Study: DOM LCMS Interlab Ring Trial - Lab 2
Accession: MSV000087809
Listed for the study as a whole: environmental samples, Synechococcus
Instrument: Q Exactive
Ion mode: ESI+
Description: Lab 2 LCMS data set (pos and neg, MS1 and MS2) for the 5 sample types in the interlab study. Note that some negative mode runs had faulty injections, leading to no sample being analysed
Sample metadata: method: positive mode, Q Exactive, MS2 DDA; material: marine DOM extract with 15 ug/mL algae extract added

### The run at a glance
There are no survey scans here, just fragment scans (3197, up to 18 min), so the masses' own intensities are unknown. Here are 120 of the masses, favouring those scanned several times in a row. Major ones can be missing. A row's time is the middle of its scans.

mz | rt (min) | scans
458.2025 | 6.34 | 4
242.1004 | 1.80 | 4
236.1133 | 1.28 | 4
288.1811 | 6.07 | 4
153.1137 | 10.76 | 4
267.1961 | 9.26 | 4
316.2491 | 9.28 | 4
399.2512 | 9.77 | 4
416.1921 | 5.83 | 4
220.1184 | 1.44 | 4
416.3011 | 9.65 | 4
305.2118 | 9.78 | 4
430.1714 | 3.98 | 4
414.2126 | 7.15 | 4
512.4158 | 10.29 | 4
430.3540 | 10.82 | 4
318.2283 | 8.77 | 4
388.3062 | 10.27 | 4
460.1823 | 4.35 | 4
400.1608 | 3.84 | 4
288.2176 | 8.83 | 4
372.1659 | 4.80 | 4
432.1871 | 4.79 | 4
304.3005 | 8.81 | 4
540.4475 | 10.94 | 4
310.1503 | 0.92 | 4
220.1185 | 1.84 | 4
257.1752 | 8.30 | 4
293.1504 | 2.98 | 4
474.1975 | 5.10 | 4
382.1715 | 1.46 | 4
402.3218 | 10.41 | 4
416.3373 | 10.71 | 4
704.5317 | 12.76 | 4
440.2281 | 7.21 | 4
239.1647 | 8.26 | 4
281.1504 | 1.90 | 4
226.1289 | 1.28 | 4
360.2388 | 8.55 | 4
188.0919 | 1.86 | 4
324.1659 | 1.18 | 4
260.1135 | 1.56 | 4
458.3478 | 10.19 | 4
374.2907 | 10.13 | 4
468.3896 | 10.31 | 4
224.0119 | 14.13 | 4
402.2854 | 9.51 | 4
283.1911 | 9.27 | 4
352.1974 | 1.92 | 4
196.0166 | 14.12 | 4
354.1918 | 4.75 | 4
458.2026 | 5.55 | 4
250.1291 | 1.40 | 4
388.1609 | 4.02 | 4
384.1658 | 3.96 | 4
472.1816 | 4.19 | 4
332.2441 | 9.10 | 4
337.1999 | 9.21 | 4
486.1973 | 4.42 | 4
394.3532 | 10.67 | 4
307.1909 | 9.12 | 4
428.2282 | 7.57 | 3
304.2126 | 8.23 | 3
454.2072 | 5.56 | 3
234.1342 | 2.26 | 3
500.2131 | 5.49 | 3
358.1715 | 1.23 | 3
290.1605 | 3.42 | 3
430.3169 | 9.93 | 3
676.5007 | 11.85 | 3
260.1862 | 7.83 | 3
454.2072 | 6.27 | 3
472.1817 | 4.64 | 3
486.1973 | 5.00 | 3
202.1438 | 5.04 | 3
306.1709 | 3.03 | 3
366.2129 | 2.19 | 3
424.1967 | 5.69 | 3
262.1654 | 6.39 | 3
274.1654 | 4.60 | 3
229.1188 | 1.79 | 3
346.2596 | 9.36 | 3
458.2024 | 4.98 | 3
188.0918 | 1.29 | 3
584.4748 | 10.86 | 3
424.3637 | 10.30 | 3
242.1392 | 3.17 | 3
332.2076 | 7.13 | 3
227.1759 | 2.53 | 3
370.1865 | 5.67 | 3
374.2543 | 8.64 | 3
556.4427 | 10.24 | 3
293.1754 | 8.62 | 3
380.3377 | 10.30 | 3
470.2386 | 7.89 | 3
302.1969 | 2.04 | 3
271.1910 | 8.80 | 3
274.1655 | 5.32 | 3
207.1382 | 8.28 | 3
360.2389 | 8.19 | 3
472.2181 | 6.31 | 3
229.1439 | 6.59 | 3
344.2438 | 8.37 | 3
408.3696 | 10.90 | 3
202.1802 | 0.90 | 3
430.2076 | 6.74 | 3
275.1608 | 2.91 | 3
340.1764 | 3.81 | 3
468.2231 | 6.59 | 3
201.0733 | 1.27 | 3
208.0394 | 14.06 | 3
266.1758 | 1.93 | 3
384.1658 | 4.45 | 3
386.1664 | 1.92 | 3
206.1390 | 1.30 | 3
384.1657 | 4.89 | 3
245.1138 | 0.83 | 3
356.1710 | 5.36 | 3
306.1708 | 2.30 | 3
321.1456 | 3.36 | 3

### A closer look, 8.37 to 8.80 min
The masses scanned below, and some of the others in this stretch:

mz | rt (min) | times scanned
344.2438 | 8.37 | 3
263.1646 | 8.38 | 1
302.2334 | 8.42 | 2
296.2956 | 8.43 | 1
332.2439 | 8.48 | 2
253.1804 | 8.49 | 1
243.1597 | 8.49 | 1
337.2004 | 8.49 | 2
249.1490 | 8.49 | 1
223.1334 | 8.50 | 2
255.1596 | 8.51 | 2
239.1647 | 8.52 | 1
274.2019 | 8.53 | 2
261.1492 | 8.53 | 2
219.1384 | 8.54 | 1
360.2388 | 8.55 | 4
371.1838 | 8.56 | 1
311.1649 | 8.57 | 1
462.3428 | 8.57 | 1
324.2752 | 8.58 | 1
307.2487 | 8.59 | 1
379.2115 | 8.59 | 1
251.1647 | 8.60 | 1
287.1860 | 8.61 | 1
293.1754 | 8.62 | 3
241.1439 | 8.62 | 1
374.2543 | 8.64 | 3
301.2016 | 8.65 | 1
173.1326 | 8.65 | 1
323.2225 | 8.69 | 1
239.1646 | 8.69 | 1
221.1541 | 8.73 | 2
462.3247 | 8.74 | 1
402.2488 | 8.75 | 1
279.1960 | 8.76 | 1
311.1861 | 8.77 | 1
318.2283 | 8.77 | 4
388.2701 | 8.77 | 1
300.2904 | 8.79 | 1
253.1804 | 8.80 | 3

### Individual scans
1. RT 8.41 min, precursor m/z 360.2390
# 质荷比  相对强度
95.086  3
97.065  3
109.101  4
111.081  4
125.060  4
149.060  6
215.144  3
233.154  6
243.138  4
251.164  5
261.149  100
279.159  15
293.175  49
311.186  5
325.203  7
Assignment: Likely formula C18H30O6 ([M+NH4]+, ion C18H34NO6+). Confidence 0.98.
Peak assignments:
125.060 C7H9O2+
149.060 C9H9O2+
233.154 C15H21O2+
243.138 C16H19O2+
251.164 C15H23O3+
261.149 C16H21O3+
279.159 C16H23O4+
293.175 C17H25O4+
311.186 C17H27O5+
325.203 C18H29O5+ (H2O + NH3 lost)

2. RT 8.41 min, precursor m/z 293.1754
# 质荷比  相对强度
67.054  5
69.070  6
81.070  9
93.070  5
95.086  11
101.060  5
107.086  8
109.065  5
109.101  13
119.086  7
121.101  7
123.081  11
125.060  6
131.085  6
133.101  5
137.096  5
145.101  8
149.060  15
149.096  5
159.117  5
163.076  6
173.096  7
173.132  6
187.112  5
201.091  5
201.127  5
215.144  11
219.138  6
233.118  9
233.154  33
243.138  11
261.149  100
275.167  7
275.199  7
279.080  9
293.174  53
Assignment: The ion is C17H25O4+. Confidence 1.00.
Peak assignments:
67.054 C5H7+
69.070 C5H9+
81.070 C6H9+
93.070 C7H9+
95.086 C7H11+
101.060 C5H9O2+
107.086 C8H11+
109.065 C7H9O+
109.101 C8H13+
119.086 C9H11+
125.060 C7H9O2+
131.085 C10H11+
133.101 C10H13+
137.096 C9H13O+
145.101 C11H13+
149.060 C9H9O2+
149.096 C10H13O+
159.117 C12H15+
163.076 C10H11O2+
173.096 C12H13O+
173.132 C13H17+
187.112 C13H15O+
201.127 C14H17O+ (C3H8O3 lost)
215.144 C15H19O+ (C2H6O3 lost)
219.138 C14H19O2+ (C3H6O2 lost)
233.118 C14H17O3+ (C3H8O lost)
233.154 C15H21O2+ (C2H4O2 lost)
243.138 C16H19O2+
261.149 C16H21O3+ (CH4O lost)
293.174 precursor

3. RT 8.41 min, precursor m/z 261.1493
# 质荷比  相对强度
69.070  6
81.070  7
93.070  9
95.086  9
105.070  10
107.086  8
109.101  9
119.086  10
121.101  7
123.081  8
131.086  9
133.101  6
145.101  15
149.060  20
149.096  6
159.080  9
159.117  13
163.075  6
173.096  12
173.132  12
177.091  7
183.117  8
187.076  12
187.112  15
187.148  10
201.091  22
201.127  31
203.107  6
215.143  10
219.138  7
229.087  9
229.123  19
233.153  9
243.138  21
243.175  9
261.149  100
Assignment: The ion is C16H21O3+. Confidence 1.00.
Peak assignments:
69.070 C5H9+
81.070 C6H9+
93.070 C7H9+
95.086 C7H11+
105.070 C8H9+
107.086 C8H11+
109.101 C8H13+
119.086 C9H11+
131.086 C10H11+
133.101 C10H13+
145.101 C11H13+
149.060 C9H9O2+
149.096 C10H13O+
159.080 C11H11O+
159.117 C12H15+
163.075 C10H11O2+ (C6H10O lost)
173.096 C12H13O+ (C4H8O2 lost)
173.132 C13H17+ (C3H4O3 lost)
177.091 C11H13O2+ (C5H8O lost)
183.117 C14H15+ (C2H6O3 lost)
187.076 C12H11O2+ (C4H10O lost)
187.112 C13H15O+ (C3H6O2 lost)
187.148 C14H19+ (C2H2O3 lost)
201.091 C13H13O2+ (C3H8O lost)
201.127 C14H17O+ (C2H4O2 lost)
203.107 C13H15O2+ (C3H6O lost)
215.143 C15H19O+ (CH2O2 lost)
219.138 C14H19O2+ (C2H2O lost)
229.123 C15H17O2+ (CH4O lost)
233.153 C15H21O2+ (CO lost)
243.138 C16H19O2+ (H2O lost)
261.149 precursor

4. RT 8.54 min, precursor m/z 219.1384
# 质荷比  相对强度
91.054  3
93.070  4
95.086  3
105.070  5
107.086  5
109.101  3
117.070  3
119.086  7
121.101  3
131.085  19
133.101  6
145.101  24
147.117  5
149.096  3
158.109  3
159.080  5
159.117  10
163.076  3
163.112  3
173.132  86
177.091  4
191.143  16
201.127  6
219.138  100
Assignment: The ion is C14H19O2+. May be an in-source fragment. Confidence 1.00.
Peak assignments:
93.070 C7H9+
105.070 C8H9+
107.086 C8H11+
119.086 C9H11+
131.085 C10H11+ (C4H8O2 lost)
133.101 C10H13+ (C4H6O2 lost)
145.101 C11H13+ (C3H6O2 lost)
147.117 C11H15+ (C3H4O2 lost)
159.080 C11H11O+ (C3H8O lost)
159.117 C12H15+ (C2H4O2 lost)
173.132 C13H17+ (CH2O2 lost)
177.091 C11H13O2+ (C3H6 lost)
191.143 C13H19O+ (CO lost)
201.127 C14H17O+ (H2O lost)
219.138 precursor

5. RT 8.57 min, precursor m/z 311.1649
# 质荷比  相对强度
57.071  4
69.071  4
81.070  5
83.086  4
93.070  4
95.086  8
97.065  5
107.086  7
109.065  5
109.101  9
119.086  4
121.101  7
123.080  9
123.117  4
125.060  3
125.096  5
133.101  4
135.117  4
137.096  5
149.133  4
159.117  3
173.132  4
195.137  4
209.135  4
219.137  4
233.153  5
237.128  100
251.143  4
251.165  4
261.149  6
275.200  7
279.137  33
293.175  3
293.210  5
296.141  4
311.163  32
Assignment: The ion is C20H23O3+. Confidence 1.00.
Peak assignments:
57.071 C4H9+
69.071 C5H9+
81.070 C6H9+
95.086 C7H11+
97.065 C6H9O+
107.086 C8H11+
109.065 C7H9O+
109.101 C8H13+
123.117 C9H15+
125.096 C8H13O+
133.101 C10H13+
137.096 C9H13O+
173.132 C13H17+
219.137 C14H19O2+ (C6H4O lost)
237.128 C17H17O+ (C3H6O2 lost)
251.143 C18H19O+ (C2H4O2 lost)
261.149 C16H21O3+ (C4H2 lost)
279.137 C19H19O2+ (CH4O lost)
311.163 precursor

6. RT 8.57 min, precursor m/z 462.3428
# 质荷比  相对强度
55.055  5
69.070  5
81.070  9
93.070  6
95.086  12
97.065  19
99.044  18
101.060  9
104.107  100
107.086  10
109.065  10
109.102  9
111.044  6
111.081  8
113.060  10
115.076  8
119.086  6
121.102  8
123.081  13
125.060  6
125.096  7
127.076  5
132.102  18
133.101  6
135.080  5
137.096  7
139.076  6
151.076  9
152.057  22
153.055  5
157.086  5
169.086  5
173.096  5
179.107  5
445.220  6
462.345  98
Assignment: The ion is C24H48NO7+. Confidence 0.91.
Peak assignments:
55.055 C4H7+
69.070 C5H9+
81.070 C6H9+
93.070 C7H9+
95.086 C7H11+
97.065 C6H9O+
99.044 C5H7O2+
101.060 C5H9O2+
104.107 C5H14NO+
107.086 C8H11+
109.065 C7H9O+
109.102 C8H13+
111.044 C6H7O2+
111.081 C7H11O+
113.060 C6H9O2+
115.076 C6H11O2+
119.086 C9H11+
125.060 C7H9O2+
125.096 C8H13O+
127.076 C7H11O2+
132.102 C6H14NO2+
133.101 C10H13+
135.080 C9H11O+
137.096 C9H13O+
139.076 C8H11O2+
151.076 C9H11O2+
153.055 C8H9O3+
157.086 C8H13O3+
169.086 C9H13O3+
173.096 C12H13O+
179.107 C11H15O2+
462.345 precursor

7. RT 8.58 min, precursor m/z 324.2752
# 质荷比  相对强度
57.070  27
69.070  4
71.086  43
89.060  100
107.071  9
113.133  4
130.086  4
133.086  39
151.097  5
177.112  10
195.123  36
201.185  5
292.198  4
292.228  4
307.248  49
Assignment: [M+NH4]+ of C16H34O5; best candidate, uncertain: CCCCCCCCOCCOCCOCCOCCO. Confidence 0.64.
Candidates for C16H34O5 [M+NH4]+, with the chance of each:
CCCCCCCCOCCOCCOCCOCCO: 64%
something else: 36%
Peak assignments:
57.070 C4H9+
69.070 C5H9+
71.086 C5H11+
89.060 C4H9O2+
107.071 C4H11O3+
133.086 C6H13O3+
151.097 C6H15O4+
177.112 C8H17O4+
195.123 C8H19O5+
307.248 C16H35O5+ (NH3 lost)

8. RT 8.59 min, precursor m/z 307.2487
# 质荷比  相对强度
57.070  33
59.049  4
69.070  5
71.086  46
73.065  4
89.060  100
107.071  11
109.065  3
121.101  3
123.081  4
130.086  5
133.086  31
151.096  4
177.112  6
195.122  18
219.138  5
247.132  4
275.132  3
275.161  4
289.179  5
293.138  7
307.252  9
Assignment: Comes out with scan 7, and together they fit one molecule, C16H34O5, as [M+NH4]+ there and [M+H]+ here. So this ion is probably C16H35O5+.
Peak assignments:
57.070 C4H9+
59.049 C3H7O+
69.070 C5H9+
71.086 C5H11+
89.060 C4H9O2+
107.071 C4H11O3+
133.086 C6H13O3+
151.096 C6H15O4+
177.112 C8H17O4+
195.122 C8H19O5+

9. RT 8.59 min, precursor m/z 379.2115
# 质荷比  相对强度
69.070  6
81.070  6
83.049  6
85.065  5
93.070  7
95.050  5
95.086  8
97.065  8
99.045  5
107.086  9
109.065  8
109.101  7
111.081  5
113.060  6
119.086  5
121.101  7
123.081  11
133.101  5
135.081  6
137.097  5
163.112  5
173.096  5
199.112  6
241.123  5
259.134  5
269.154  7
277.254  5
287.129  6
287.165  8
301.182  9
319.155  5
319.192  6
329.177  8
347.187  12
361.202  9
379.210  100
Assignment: The ion is C21H31O6+. Confidence 1.00.
Peak assignments:
69.070 C5H9+
81.070 C6H9+
83.049 C5H7O+
85.065 C5H9O+
93.070 C7H9+
95.050 C6H7O+
95.086 C7H11+
97.065 C6H9O+
99.045 C5H7O2+
107.086 C8H11+
109.065 C7H9O+
109.101 C8H13+
111.081 C7H11O+
113.060 C6H9O2+
119.086 C9H11+
133.101 C10H13+
135.081 C9H11O+
137.097 C9H13O+
163.112 C11H15O+
173.096 C12H13O+
199.112 C14H15O+
259.134 C16H19O3+
269.154 C18H21O2+
287.165 C18H23O3+ (C3H8O3 lost)
319.155 C18H23O5+ (C3H8O lost)
319.192 C19H27O4+ (C2H4O2 lost)
347.187 C20H27O5+ (CH4O lost)
361.202 C21H29O5+ (H2O lost)
379.210 precursor

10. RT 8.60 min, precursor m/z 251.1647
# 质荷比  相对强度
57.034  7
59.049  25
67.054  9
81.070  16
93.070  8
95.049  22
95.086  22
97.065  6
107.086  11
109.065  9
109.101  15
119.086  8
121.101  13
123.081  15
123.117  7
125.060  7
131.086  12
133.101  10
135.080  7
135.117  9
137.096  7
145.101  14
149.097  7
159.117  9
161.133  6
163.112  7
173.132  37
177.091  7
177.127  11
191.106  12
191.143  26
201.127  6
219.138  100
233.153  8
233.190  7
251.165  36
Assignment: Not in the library, but it fragments like Methyl jasmonate (CCC=CCC1C(=O)CCC1CC(=O)OC) offset by +26.0157 = +C2H2. Ion C15H23O3+, neutral C15H22O3. Most simply C2H2 more (two carbons and a double bond), position undetermined. The scaffold is a hypothesis.
Peak assignments:
57.034 C3H5O+
67.054 C5H7+
81.070 C6H9+
93.070 C7H9+
95.049 C6H7O+
95.086 C7H11+
97.065 C6H9O+
107.086 C8H11+
109.065 C7H9O+
109.101 C8H13+
119.086 C9H11+
123.117 C9H15+
131.086 C10H11+
133.101 C10H13+
135.080 C9H11O+
135.117 C10H15+
137.096 C9H13O+
145.101 C11H13+
149.097 C10H13O+
159.117 C12H15+ (C3H8O3 lost)
161.133 C12H17+ (C3H6O3 lost)
173.132 C13H17+ (C2H6O3 lost)
177.091 C11H13O2+ (C4H10O lost)
177.127 C12H17O+ (C3H6O2 lost)
191.106 C12H15O2+ (C3H8O lost)
191.143 C13H19O+ (C2H4O2 lost)
201.127 C14H17O+
219.138 C14H19O2+ (CH4O lost)
233.153 C15H21O2+ (H2O lost)
251.165 precursor

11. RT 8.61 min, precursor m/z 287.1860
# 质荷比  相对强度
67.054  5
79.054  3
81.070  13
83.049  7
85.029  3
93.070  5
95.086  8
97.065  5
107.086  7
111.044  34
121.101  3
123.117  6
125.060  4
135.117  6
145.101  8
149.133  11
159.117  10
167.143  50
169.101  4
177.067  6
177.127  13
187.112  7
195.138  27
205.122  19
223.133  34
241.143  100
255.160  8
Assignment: Likely formula C15H26O5 ([M+H]+, ion C15H27O5+). Confidence 0.99.
Peak assignments:
67.054 C5H7+
81.070 C6H9+
83.049 C5H7O+
93.070 C7H9+
95.086 C7H11+
97.065 C6H9O+
107.086 C8H11+
111.044 C6H7O2+
123.117 C9H15+
135.117 C10H15+
145.101 C11H13+
149.133 C11H17+
159.117 C12H15+
167.143 C11H19O+
177.127 C12H17O+
187.112 C13H15O+
195.138 C12H19O2+ (C3H8O3 lost)
205.122 C13H17O2+
223.133 C13H19O3+
241.143 C13H21O4+ (C2H6O lost)
255.160 C14H23O4+ (CH4O lost)

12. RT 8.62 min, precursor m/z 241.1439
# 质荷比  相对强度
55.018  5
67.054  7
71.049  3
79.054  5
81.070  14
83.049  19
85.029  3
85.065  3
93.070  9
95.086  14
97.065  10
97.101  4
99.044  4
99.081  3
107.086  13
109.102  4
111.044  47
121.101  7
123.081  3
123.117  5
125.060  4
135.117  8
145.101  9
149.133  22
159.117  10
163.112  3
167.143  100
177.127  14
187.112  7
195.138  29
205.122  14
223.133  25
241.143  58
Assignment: The ion is C13H21O4+. Confidence 0.97.
Peak assignments:
55.018 C3H3O+
67.054 C5H7+
79.054 C6H7+
81.070 C6H9+
83.049 C5H7O+
93.070 C7H9+
95.086 C7H11+
97.065 C6H9O+
107.086 C8H11+
109.102 C8H13+
111.044 C6H7O2+
123.117 C9H15+
125.060 C7H9O2+
135.117 C10H15+
145.101 C11H13+
149.133 C11H17+ (C2H4O4 lost)
159.117 C12H15+
167.143 C11H19O+ (C2H2O3 lost)
177.127 C12H17O+ (CH2O2 + H2O lost)
187.112 C13H15O+ (3 H2O lost)
195.138 C12H19O2+ (CH2O2 lost)
205.122 C13H17O2+ (2 H2O lost)
223.133 C13H19O3+ (H2O lost)
241.143 precursor

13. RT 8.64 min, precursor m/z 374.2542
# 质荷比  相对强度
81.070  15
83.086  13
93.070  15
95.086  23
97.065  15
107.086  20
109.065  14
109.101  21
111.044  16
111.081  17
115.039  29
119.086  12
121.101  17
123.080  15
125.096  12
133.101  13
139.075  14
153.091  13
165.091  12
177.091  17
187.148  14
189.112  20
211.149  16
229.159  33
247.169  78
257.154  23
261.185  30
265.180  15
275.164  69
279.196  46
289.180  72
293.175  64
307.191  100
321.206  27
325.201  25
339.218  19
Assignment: [M+NH4]+ of C19H32O6; a weak lead is dimethyl 6,12-dioxoheptadecanedioate, COC(=O)CCCCC(=O)CCCCCC(=O)CCCCC(=O)OC or something close to it. Confidence 0.50. Likely class: Fatty Acyls.
Peak assignments:
81.070 C6H9+
83.086 C6H11+
93.070 C7H9+
95.086 C7H11+
97.065 C6H9O+
107.086 C8H11+
109.065 C7H9O+
109.101 C8H13+
111.044 C6H7O2+
111.081 C7H11O+
115.039 C5H7O3+
119.086 C9H11+
125.096 C8H13O+
133.101 C10H13+
139.075 C8H11O2+
153.091 C9H13O2+
165.091 C10H13O2+
177.091 C11H13O2+
187.148 C14H19+
189.112 C9H17O4+
211.149 C16H19+
229.159 C16H21O+
247.169 C16H23O2+
257.154 C17H21O2+
261.185 C17H25O2+
265.180 C16H25O3+
275.164 C17H23O3+
279.196 C17H27O3+
289.180 C18H25O3+
293.175 C17H25O4+
307.191 C18H27O4+
321.206 C19H29O4+ (2 H2O + NH3 lost)
325.201 C18H29O5+
339.218 C19H31O5+ (H2O + NH3 lost)

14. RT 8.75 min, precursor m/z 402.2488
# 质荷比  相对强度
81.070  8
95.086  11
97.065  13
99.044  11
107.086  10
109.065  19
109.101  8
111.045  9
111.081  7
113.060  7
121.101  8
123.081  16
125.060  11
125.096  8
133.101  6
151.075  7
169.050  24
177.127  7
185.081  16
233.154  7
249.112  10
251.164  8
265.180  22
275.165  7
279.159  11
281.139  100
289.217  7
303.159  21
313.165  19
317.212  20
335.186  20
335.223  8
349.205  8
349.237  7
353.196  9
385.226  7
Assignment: Likely formula C20H32O7 ([M+NH4]+, ion C20H36NO7+). Confidence 0.88.
Peak assignments:
81.070 C6H9+
95.086 C7H11+
97.065 C6H9O+
99.044 C5H7O2+
107.086 C8H11+
109.065 C7H9O+
109.101 C8H13+
111.045 C6H7O2+
111.081 C7H11O+
113.060 C6H9O2+
125.060 C7H9O2+
125.096 C8H13O+
133.101 C10H13+
151.075 C9H11O2+
169.050 C8H9O4+
177.127 C12H17O+
185.081 C9H13O4+
251.164 C15H23O3+
265.180 C16H25O3+
275.165 C17H23O3+
289.217 C19H29O2+
303.159 C18H23O4+
313.165 C16H25O6+ (C4H11NO lost)
335.186 C19H27O5+
353.196 C19H29O6+

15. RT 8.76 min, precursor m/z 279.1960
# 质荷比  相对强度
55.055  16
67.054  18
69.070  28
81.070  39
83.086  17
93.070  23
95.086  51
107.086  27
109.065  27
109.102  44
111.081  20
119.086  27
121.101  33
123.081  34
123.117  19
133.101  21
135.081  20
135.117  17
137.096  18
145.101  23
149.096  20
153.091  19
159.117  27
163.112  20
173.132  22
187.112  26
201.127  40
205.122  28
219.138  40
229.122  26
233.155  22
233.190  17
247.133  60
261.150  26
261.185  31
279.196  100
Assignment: The ion is C17H27O3+. May be an in-source fragment. Confidence 0.99.
Peak assignments:
55.055 C4H7+
67.054 C5H7+
69.070 C5H9+
81.070 C6H9+
83.086 C6H11+
93.070 C7H9+
95.086 C7H11+
107.086 C8H11+
109.065 C7H9O+
109.102 C8H13+
111.081 C7H11O+
119.086 C9H11+
123.117 C9H15+
133.101 C10H13+
135.081 C9H11O+
135.117 C10H15+
137.096 C9H13O+
145.101 C11H13+
149.096 C10H13O+
153.091 C9H13O2+
159.117 C12H15+
163.112 C11H15O+
173.132 C13H17+
201.127 C14H17O+
205.122 C13H17O2+ (C4H10O lost)
219.138 C14H19O2+ (C3H8O lost)
233.155 C15H21O2+ (C2H6O lost)
233.190 C16H25O+ (CH2O2 lost)
261.185 C17H25O2+ (H2O lost)
279.196 precursor

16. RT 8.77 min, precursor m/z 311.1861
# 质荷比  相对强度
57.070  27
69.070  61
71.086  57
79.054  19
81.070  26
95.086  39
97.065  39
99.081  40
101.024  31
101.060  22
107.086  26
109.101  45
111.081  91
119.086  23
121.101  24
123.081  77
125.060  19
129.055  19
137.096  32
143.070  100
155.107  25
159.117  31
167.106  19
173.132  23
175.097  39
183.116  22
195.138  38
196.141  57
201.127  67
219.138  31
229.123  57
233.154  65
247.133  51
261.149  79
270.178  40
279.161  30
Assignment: Likely formula C17H26O5 ([M+H]+, ion C17H27O5+). Confidence 0.81.
Peak assignments:
57.070 C4H9+
69.070 C5H9+
71.086 C5H11+
79.054 C6H7+
81.070 C6H9+
95.086 C7H11+
97.065 C6H9O+
99.081 C6H11O+
101.024 C4H5O3+
101.060 C5H9O2+
107.086 C8H11+
109.101 C8H13+
111.081 C7H11O+
119.086 C9H11+
125.060 C7H9O2+
129.055 C6H9O3+
137.096 C9H13O+
143.070 C7H11O3+
155.107 C9H15O2+
159.117 C12H15+
167.106 C10H15O2+
173.132 C13H17+
175.097 C8H15O4+
183.116 C14H15+
195.138 C12H19O2+
201.127 C14H17O+
219.138 C14H19O2+ (C3H8O3 lost)
229.123 C15H17O2+
233.154 C15H21O2+ (C2H6O3 lost)
247.133 C15H19O3+
261.149 C16H21O3+

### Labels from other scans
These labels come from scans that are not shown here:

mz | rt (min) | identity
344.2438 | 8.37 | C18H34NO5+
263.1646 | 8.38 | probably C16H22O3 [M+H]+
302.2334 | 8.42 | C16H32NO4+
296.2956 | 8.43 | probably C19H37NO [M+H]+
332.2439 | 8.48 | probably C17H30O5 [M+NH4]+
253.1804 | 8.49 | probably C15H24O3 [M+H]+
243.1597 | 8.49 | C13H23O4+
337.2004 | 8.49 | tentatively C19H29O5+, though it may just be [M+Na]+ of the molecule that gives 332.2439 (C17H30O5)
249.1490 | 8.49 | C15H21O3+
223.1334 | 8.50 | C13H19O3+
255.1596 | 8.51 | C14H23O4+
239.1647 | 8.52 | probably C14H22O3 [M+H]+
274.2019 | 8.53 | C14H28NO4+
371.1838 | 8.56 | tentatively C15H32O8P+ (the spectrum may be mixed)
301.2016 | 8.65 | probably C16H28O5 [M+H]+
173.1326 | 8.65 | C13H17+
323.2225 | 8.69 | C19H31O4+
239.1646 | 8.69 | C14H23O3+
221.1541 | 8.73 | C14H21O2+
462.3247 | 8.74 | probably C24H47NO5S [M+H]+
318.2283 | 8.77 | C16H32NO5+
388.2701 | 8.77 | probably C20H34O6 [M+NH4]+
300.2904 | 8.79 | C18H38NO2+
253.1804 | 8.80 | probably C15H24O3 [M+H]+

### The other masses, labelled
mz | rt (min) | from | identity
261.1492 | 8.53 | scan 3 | C16H21O3+
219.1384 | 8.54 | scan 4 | C14H19O2+
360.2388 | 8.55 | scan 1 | probably C18H30O6 [M+NH4]+
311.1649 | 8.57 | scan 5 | C20H23O3+
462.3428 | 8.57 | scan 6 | C24H48NO7+
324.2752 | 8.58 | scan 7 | tentatively CCCCCCCCOCCOCCOCCOCCO, C16H34O5 [M+NH4]+, usually a lab contaminant
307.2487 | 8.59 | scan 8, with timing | probably [M+H]+ of the molecule that gives 324.2752 (tentatively CCCCCCCCOCCOCCOCCOCCO), usually a lab contaminant
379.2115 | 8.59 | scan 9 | C21H31O6+
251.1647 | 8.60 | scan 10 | C15H23O3+
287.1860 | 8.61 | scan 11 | probably C15H26O5 [M+H]+
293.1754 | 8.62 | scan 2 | C17H25O4+
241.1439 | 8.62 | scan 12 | C13H21O4+
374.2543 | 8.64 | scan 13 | tentatively dimethyl 6,12-dioxoheptadecanedioate or an isomer, C19H32O6 [M+NH4]+
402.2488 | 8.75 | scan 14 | probably C20H32O7 [M+NH4]+
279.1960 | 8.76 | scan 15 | C17H27O3+
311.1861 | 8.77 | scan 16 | probably C17H26O5 [M+H]+

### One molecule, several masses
- At 8.58 min, 2 masses probably come from one molecule, tentatively CCCCCCCCOCCOCCOCCOCCO (C16H34O5), usually a lab contaminant: 324.2752 [M+NH4]+ and 307.2487 [M+H]+.